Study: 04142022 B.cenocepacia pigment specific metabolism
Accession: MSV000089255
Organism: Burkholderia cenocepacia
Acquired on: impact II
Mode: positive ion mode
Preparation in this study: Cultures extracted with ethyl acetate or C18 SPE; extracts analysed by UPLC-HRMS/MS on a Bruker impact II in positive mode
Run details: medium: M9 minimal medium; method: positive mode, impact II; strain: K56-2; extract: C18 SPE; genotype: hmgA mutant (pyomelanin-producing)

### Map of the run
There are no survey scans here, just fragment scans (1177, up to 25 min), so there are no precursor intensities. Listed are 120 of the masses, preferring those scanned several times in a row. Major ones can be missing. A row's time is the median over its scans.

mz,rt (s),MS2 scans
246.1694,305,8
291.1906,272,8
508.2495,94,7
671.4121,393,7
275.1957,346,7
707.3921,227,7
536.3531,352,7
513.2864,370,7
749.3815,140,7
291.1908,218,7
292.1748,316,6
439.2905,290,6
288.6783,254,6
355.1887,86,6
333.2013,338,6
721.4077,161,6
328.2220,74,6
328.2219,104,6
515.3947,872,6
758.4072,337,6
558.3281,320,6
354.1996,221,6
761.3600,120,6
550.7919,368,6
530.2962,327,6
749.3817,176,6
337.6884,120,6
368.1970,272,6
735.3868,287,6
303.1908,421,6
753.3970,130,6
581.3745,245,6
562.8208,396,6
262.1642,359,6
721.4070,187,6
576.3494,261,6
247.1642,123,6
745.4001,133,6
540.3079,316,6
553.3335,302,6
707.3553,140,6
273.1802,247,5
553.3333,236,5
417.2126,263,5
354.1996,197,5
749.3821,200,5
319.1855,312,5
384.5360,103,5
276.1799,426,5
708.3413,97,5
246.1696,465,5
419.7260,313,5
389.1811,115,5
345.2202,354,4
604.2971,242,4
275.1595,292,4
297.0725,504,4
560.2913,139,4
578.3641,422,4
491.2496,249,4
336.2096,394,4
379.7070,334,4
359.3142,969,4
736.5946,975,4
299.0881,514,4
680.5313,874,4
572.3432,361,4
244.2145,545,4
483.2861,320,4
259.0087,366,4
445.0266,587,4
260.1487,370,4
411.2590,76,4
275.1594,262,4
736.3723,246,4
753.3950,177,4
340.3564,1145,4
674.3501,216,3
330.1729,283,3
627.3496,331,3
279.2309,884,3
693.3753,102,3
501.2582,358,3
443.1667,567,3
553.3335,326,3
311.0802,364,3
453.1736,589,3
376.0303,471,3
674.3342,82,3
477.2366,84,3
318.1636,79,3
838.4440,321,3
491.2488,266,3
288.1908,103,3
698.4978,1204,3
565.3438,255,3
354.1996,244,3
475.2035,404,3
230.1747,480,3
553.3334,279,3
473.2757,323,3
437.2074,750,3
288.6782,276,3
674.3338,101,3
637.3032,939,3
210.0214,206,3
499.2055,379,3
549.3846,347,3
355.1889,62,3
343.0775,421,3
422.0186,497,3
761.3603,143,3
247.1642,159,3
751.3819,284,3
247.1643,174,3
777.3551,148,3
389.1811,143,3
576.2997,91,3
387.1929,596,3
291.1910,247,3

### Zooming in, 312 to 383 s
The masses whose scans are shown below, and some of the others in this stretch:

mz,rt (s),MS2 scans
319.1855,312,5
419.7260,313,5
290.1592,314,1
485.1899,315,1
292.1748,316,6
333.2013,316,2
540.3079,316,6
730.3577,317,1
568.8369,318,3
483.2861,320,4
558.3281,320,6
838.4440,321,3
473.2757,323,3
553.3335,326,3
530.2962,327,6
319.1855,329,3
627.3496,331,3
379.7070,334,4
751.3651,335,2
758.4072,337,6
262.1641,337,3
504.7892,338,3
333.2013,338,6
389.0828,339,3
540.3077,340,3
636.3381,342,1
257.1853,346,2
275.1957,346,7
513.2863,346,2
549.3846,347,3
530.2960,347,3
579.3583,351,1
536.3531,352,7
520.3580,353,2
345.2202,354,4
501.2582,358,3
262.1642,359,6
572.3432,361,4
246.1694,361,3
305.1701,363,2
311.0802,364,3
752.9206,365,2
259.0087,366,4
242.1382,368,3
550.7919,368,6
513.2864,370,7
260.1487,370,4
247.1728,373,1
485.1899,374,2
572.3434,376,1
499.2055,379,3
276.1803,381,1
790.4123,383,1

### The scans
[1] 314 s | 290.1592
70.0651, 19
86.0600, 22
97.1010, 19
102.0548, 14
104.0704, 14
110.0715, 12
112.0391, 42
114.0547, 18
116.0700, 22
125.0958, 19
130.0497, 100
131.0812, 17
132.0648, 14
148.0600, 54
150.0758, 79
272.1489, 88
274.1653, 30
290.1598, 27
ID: Ion C13H24NO6+, likely [M+H]+ of C13H23NO6; structure open. Confidence 0.90. Likely class: Carboxylic acids and derivatives.
Structure candidates for C13H23NO6 [M+H]+, most likely first: 2-(3-hydroxyoctanoylamino)pentanedioic acid, CCCCCC(O)CC(=O)NC(CCC(=O)O)C(=O)O (in silico): 15% | O=C(O)CCC(NC(=O)CCCCCCCO)C(=O)O (in silico): 3% | not listed: 82%
Peak assignments: 70.0651: C4H8N+ | 86.0600: C4H8NO+ | 97.1010: C7H13+ | 102.0548: C4H8NO2+ | 104.0704: C4H10NO2+ | 112.0391: C5H6NO2+ | 114.0547: C5H8NO2+ | 116.0700: C5H10NO2+ | 125.0958: C8H13O+ | 130.0497: C5H8NO3+ | 132.0648: C5H10NO3+ | 148.0600: C5H10NO4+ | 150.0758: C5H12NO4+ | 272.1489: C13H22NO5+ loss of H2O | 290.1598: C13H24NO6+ precursor

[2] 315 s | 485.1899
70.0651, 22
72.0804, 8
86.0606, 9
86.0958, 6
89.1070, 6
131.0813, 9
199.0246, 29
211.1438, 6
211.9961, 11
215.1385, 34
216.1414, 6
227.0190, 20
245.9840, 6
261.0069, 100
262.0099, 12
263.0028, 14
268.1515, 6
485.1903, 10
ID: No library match. No formula scored well. By mass alone: 131.0813 C5H11N2O2+, 89.1070 C4H13N2+, 86.0958 C5H12N+, 86.0606 C4H8NO+, 72.0804 C4H10N+, 70.0651 C4H8N+.

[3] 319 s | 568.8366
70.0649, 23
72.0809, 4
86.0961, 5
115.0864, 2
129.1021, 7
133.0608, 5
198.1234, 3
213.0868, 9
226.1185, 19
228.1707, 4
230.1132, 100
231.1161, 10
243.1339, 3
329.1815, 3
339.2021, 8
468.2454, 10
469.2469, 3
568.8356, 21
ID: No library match. No formula scored well. By mass alone: 129.1021 C6H13N2O+, 70.0649 C4H8N+.

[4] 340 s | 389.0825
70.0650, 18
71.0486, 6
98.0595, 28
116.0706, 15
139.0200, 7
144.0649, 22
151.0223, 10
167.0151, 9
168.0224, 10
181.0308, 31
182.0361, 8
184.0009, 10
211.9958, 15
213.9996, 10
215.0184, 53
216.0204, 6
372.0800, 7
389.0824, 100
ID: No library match. No formula scored well. By mass alone: 144.0649 C6H10NO3+, 116.0706 C5H10NO2+, 70.0650 C4H8N+.

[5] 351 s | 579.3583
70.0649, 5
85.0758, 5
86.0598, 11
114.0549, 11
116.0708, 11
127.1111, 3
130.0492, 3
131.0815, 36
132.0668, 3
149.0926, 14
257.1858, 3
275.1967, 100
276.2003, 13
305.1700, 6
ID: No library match. No formula scored well. By mass alone: 131.0815 C5H11N2O2+, 116.0708 C5H10NO2+, 114.0549 C5H8NO2+, 86.0598 C4H8NO+, 70.0649 C4H8N+.

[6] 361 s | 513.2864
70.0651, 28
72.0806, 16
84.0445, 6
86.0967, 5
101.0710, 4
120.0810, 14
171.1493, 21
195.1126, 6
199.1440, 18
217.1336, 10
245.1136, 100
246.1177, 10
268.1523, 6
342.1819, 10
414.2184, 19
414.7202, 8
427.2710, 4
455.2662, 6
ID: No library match. No formula scored well. By mass alone: 171.1493 C9H19N2O+, 120.0810 C8H10N+, 86.0967 C5H12N+, 84.0445 C4H6NO+, 72.0806 C4H10N+, 70.0651 C4H8N+.

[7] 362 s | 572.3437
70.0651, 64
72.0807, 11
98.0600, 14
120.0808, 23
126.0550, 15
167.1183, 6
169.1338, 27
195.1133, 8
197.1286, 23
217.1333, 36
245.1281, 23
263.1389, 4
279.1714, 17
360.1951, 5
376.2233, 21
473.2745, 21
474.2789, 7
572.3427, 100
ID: Tentatively CC(C)CC(NC(=O)C(Cc1ccccc1)NC(=O)C1CCCN1C(=O)C1CCCN1C(=O)C(N)C(C)C)C(=O)O or a related isomer (C30H45N5O6, [M+H]+). Confidence 0.62. Likely class: Polypeptides.
Peak assignments: 70.0651: C4H8N+ | 72.0807: C4H10N+ | 98.0600: C5H8NO+ | 120.0808: C8H10N+ | 126.0550: C6H8NO2+ | 167.1183: C9H15N2O+ | 169.1338: C9H17N2O+ | 195.1133: C10H15N2O2+ | 197.1286: C10H17N2O2+ | 217.1333: C13H17N2O+ | 245.1281: C14H17N2O2+ | 263.1389: C14H19N2O3+ | 279.1714: C15H23N2O3+ | 376.2233: C20H30N3O4+ | 473.2745: C25H37N4O5+ loss of C5H9NO | 572.3427: C30H46N5O6+ precursor

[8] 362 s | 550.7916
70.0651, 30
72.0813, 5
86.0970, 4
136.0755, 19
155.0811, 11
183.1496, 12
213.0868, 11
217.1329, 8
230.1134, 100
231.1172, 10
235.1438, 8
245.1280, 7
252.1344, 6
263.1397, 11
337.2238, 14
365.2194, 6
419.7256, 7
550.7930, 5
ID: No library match. No formula scored well. By mass alone: 136.0755 C8H10NO+, 70.0651 C4H8N+.

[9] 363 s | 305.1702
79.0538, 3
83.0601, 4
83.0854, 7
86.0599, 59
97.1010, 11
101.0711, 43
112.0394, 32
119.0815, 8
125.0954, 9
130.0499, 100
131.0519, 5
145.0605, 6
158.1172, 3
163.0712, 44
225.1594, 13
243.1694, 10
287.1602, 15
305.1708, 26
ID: Ion C13H25N2O6+, likely [M+H]+ of C13H24N2O6; structure open. Confidence 0.73.
Peak assignments: 83.0854: C6H11+ | 86.0599: C4H8NO+ | 97.1010: C7H13+ | 101.0711: C4H9N2O+ | 112.0394: C5H6NO2+ | 119.0815: C4H11N2O2+ | 125.0954: C8H13O+ | 130.0499: C5H8NO3+ | 145.0605: C5H9N2O3+ | 163.0712: C5H11N2O4+ | 225.1594: C12H21N2O2+ loss of CH4O4 | 243.1694: C12H23N2O3+ loss of CH2O3 | 287.1602: C13H23N2O5+ loss of H2O | 305.1708: C13H25N2O6+ precursor

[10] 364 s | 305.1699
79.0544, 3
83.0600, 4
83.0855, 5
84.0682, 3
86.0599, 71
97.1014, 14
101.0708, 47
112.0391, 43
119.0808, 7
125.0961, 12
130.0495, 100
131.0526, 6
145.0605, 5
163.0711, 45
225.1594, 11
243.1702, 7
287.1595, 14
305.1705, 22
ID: Ion C13H25N2O6+, likely [M+H]+ of C13H24N2O6; structure open. Confidence 0.73.
Peak assignments: 83.0600: C4H7N2+ | 83.0855: C6H11+ | 86.0599: C4H8NO+ | 97.1014: C7H13+ | 101.0708: C4H9N2O+ | 112.0391: C5H6NO2+ | 119.0808: C4H11N2O2+ | 125.0961: C8H13O+ | 130.0495: C5H8NO3+ | 145.0605: C5H9N2O3+ | 163.0711: C5H11N2O4+ | 225.1594: C12H21N2O2+ loss of CH4O4 | 243.1702: C12H23N2O3+ loss of CH2O3 | 287.1595: C13H23N2O5+ loss of H2O | 305.1705: C13H25N2O6+ precursor

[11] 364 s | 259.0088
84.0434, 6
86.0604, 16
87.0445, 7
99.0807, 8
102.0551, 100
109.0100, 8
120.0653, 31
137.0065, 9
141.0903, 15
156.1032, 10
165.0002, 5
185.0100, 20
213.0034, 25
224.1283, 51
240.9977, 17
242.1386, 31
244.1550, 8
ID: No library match. No formula scored well. Losses from the precursor: H2O to 240.9977, CH2O2 to 213.0034, C2H2O3 to 185.0100.

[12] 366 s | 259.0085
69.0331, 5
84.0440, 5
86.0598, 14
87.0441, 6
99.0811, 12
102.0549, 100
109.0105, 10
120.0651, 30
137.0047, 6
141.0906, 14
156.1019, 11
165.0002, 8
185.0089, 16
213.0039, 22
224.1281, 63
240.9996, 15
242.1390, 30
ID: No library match. No formula scored well. Losses from the precursor: CH2O2 to 213.0039, C2H2O3 to 185.0089.

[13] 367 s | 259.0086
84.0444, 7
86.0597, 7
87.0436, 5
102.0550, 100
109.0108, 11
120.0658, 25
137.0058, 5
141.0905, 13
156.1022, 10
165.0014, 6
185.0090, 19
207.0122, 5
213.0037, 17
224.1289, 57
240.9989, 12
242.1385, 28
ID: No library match. No formula scored well. Losses from the precursor: H2O to 240.9989, CH2O2 to 213.0037, C2H2O3 to 185.0090.

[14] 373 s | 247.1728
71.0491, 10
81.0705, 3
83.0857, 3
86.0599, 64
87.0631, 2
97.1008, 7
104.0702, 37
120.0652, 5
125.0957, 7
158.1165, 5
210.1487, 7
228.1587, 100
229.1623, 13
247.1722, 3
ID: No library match. No formula scored well. By mass alone: 97.1008 C7H13+, 71.0491 C4H7O+.

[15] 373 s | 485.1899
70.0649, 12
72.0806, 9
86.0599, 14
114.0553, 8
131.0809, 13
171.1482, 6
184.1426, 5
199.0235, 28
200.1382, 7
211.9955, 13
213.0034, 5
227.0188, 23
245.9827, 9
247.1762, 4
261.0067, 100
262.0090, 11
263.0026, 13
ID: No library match. No formula scored well. By mass alone: 131.0809 C5H11N2O2+, 114.0553 C5H8NO2+, 86.0599 C4H8NO+, 72.0806 C4H10N+, 70.0649 C4H8N+.

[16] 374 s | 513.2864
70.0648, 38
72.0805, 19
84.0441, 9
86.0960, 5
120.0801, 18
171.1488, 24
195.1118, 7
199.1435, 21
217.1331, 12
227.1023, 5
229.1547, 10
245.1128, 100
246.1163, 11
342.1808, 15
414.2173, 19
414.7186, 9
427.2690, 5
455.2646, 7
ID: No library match. No formula scored well. By mass alone: 120.0801 C8H10N+, 86.0960 C5H12N+, 84.0441 C4H6NO+, 72.0805 C4H10N+, 70.0648 C4H8N+.

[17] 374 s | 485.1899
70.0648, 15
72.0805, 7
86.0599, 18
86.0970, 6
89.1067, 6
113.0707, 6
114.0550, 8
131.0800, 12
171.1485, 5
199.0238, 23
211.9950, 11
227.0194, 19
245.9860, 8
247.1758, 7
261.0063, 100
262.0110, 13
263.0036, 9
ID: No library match. No formula scored well. By mass alone: 114.0550 C5H8NO2+, 113.0707 C5H9N2O+, 89.1067 C4H13N2+, 86.0970 C5H12N+, 86.0599 C4H8NO+, 72.0805 C4H10N+, 70.0648 C4H8N+.

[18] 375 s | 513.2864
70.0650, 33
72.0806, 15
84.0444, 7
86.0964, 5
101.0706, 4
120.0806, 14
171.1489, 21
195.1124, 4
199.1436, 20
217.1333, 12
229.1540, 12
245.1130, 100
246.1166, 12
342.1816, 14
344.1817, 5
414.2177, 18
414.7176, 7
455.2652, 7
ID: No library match. No formula scored well. By mass alone: 120.0806 C8H10N+, 84.0444 C4H6NO+, 72.0806 C4H10N+, 70.0650 C4H8N+.

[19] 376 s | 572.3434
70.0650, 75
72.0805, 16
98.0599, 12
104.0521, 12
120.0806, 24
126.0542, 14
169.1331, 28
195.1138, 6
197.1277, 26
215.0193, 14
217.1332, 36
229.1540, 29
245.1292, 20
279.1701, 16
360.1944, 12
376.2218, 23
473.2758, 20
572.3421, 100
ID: Tentatively CC(C)CC(NC(=O)C(Cc1ccccc1)NC(=O)C1CCCN1C(=O)C1CCCN1C(=O)C(N)C(C)C)C(=O)O or a related isomer (C30H45N5O6, [M+H]+). Confidence 0.61. Likely class: Polypeptides.
Peak assignments: 70.0650: C4H8N+ | 72.0805: C4H10N+ | 98.0599: C5H8NO+ | 120.0806: C8H10N+ | 126.0542: C6H8NO2+ | 169.1331: C9H17N2O+ | 197.1277: C10H17N2O2+ | 217.1332: C13H17N2O+ | 229.1540: C11H21N2O3+ | 245.1292: C14H17N2O2+ | 279.1701: C15H23N2O3+ | 360.1944: C21H28O5+• | 376.2218: C20H30N3O4+ | 473.2758: C25H37N4O5+ loss of C5H9NO | 572.3421: C30H46N5O6+ precursor

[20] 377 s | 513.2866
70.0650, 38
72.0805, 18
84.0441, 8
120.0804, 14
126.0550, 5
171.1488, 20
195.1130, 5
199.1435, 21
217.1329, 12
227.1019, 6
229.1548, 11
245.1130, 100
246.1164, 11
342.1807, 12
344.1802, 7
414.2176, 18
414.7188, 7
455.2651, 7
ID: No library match. No formula scored well. By mass alone: 120.0804 C8H10N+, 84.0441 C4H6NO+, 72.0805 C4H10N+, 70.0650 C4H8N+.

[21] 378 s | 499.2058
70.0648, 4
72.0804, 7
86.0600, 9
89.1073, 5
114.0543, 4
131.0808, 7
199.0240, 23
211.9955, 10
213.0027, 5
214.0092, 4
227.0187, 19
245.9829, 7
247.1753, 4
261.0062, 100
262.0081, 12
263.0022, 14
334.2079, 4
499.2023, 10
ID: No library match. No formula scored well. By mass alone: 131.0808 C5H11N2O2+, 86.0600 C4H8NO+, 72.0804 C4H10N+.

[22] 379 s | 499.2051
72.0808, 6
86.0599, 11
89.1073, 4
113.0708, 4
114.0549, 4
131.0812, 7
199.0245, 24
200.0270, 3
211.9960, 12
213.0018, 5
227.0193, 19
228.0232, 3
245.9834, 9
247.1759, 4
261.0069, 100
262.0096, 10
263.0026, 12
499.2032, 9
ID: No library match. No formula scored well. By mass alone: 131.0812 C5H11N2O2+, 86.0599 C4H8NO+, 72.0808 C4H10N+.

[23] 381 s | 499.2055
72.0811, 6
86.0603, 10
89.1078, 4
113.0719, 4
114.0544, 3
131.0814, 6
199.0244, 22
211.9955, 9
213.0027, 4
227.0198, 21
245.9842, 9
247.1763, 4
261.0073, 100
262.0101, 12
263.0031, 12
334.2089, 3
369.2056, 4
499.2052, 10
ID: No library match. No formula scored well. By mass alone: 131.0814 C5H11N2O2+, 86.0603 C4H8NO+, 72.0811 C4H10N+.

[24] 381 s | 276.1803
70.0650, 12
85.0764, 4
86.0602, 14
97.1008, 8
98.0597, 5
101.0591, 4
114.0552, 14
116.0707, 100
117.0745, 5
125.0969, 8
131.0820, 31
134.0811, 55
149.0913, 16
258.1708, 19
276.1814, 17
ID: Ion formula probably C13H26NO5+. Confidence 0.55.
Peak assignments: 70.0650: C4H8N+ | 86.0602: C4H8NO+ | 97.1008: C7H13+ | 98.0597: C5H8NO+ | 101.0591: C5H9O2+ | 114.0552: C5H8NO2+ | 116.0707: C5H10NO2+ | 125.0969: C8H13O+ | 134.0811: C5H12NO3+ | 258.1708: C13H24NO4+ loss of H2O | 276.1814: C13H26NO5+ precursor

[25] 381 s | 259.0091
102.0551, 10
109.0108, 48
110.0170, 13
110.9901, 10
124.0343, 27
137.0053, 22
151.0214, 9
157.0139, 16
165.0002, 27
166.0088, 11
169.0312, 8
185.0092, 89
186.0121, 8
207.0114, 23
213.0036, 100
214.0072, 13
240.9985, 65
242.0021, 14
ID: Ion formula probably C10H11O4S2+. Confidence 0.69.
Peak assignments: 109.0108: C6H5S+ | 110.9901: C5H3OS+ | 124.0343: C7H8S+• | 137.0053: C7H5OS+ | 151.0214: C8H7OS+ | 157.0139: C7H9S2+ | 165.0002: C8H5O2S+ loss of C2H6O2S | 166.0088: C8H6O2S+• | 169.0312: C8H9O2S+ loss of C2H2O2S | 185.0092: C8H9OS2+ loss of C2H2O3 | 207.0114: C10H7O3S+ | 213.0036: C9H9O2S2+ loss of CH2O2 | 240.9985: C10H9O3S2+ loss of H2O

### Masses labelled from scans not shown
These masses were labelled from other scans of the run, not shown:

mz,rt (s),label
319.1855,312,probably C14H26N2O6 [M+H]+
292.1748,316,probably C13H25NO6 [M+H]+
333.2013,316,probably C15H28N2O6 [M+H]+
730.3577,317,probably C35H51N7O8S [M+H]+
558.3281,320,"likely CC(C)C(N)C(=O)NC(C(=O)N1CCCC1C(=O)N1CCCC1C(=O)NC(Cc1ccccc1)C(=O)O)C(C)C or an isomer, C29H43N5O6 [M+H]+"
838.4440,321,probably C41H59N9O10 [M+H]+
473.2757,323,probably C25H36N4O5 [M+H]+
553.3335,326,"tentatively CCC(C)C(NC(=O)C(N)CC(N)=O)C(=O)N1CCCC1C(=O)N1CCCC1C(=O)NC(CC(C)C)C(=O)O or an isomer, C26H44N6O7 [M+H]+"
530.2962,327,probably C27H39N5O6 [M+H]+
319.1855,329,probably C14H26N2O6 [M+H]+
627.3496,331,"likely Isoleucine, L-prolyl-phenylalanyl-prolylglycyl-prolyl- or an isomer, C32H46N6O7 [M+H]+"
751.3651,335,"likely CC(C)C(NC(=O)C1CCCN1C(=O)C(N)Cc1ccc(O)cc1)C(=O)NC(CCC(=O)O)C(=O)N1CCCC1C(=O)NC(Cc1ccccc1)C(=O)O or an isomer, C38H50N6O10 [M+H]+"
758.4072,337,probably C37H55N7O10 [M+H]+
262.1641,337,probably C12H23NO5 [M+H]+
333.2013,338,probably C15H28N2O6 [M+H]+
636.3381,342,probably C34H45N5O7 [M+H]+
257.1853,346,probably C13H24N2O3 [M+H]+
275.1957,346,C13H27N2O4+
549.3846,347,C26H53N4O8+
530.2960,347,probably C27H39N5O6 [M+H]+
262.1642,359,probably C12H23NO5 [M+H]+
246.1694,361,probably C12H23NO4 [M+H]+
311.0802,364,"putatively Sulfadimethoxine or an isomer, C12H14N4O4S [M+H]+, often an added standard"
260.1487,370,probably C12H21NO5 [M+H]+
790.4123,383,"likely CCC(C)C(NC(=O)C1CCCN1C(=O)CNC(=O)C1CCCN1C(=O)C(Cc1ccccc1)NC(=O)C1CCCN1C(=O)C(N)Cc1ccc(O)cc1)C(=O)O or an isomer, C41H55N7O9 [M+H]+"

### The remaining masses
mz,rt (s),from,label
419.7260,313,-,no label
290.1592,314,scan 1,probably C13H23NO6 [M+H]+
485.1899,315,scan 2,no label
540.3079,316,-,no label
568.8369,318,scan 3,no label
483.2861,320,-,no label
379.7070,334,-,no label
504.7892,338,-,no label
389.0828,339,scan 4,no label
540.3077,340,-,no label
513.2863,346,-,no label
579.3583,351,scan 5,no label
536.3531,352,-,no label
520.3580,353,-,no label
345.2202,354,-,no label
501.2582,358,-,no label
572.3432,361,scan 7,"tentatively CC(C)CC(NC(=O)C(Cc1ccccc1)NC(=O)C1CCCN1C(=O)C1CCCN1C(=O)C(N)C(C)C)C(=O)O or an isomer, C30H45N5O6 [M+H]+"
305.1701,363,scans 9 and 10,probably C13H24N2O6 [M+H]+
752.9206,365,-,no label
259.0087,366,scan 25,tentatively C10H11O4S2+
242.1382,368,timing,probably [M+H-H2O]+ of the molecule that gives 260.1487 (C12H21NO5)
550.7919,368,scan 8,no label
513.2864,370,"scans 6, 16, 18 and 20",no label
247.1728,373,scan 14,no label
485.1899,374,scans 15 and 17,no label
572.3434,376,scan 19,"tentatively CC(C)CC(NC(=O)C(Cc1ccccc1)NC(=O)C1CCCN1C(=O)C1CCCN1C(=O)C(N)C(C)C)C(=O)O or an isomer, C30H45N5O6 [M+H]+"
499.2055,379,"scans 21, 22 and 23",no label
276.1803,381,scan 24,tentatively C13H26NO5+

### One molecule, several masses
- At 370 s, 2 masses probably come from one molecule, C12H21NO5: 260.1487 [M+H]+ and 242.1382 [M+H-H2O]+.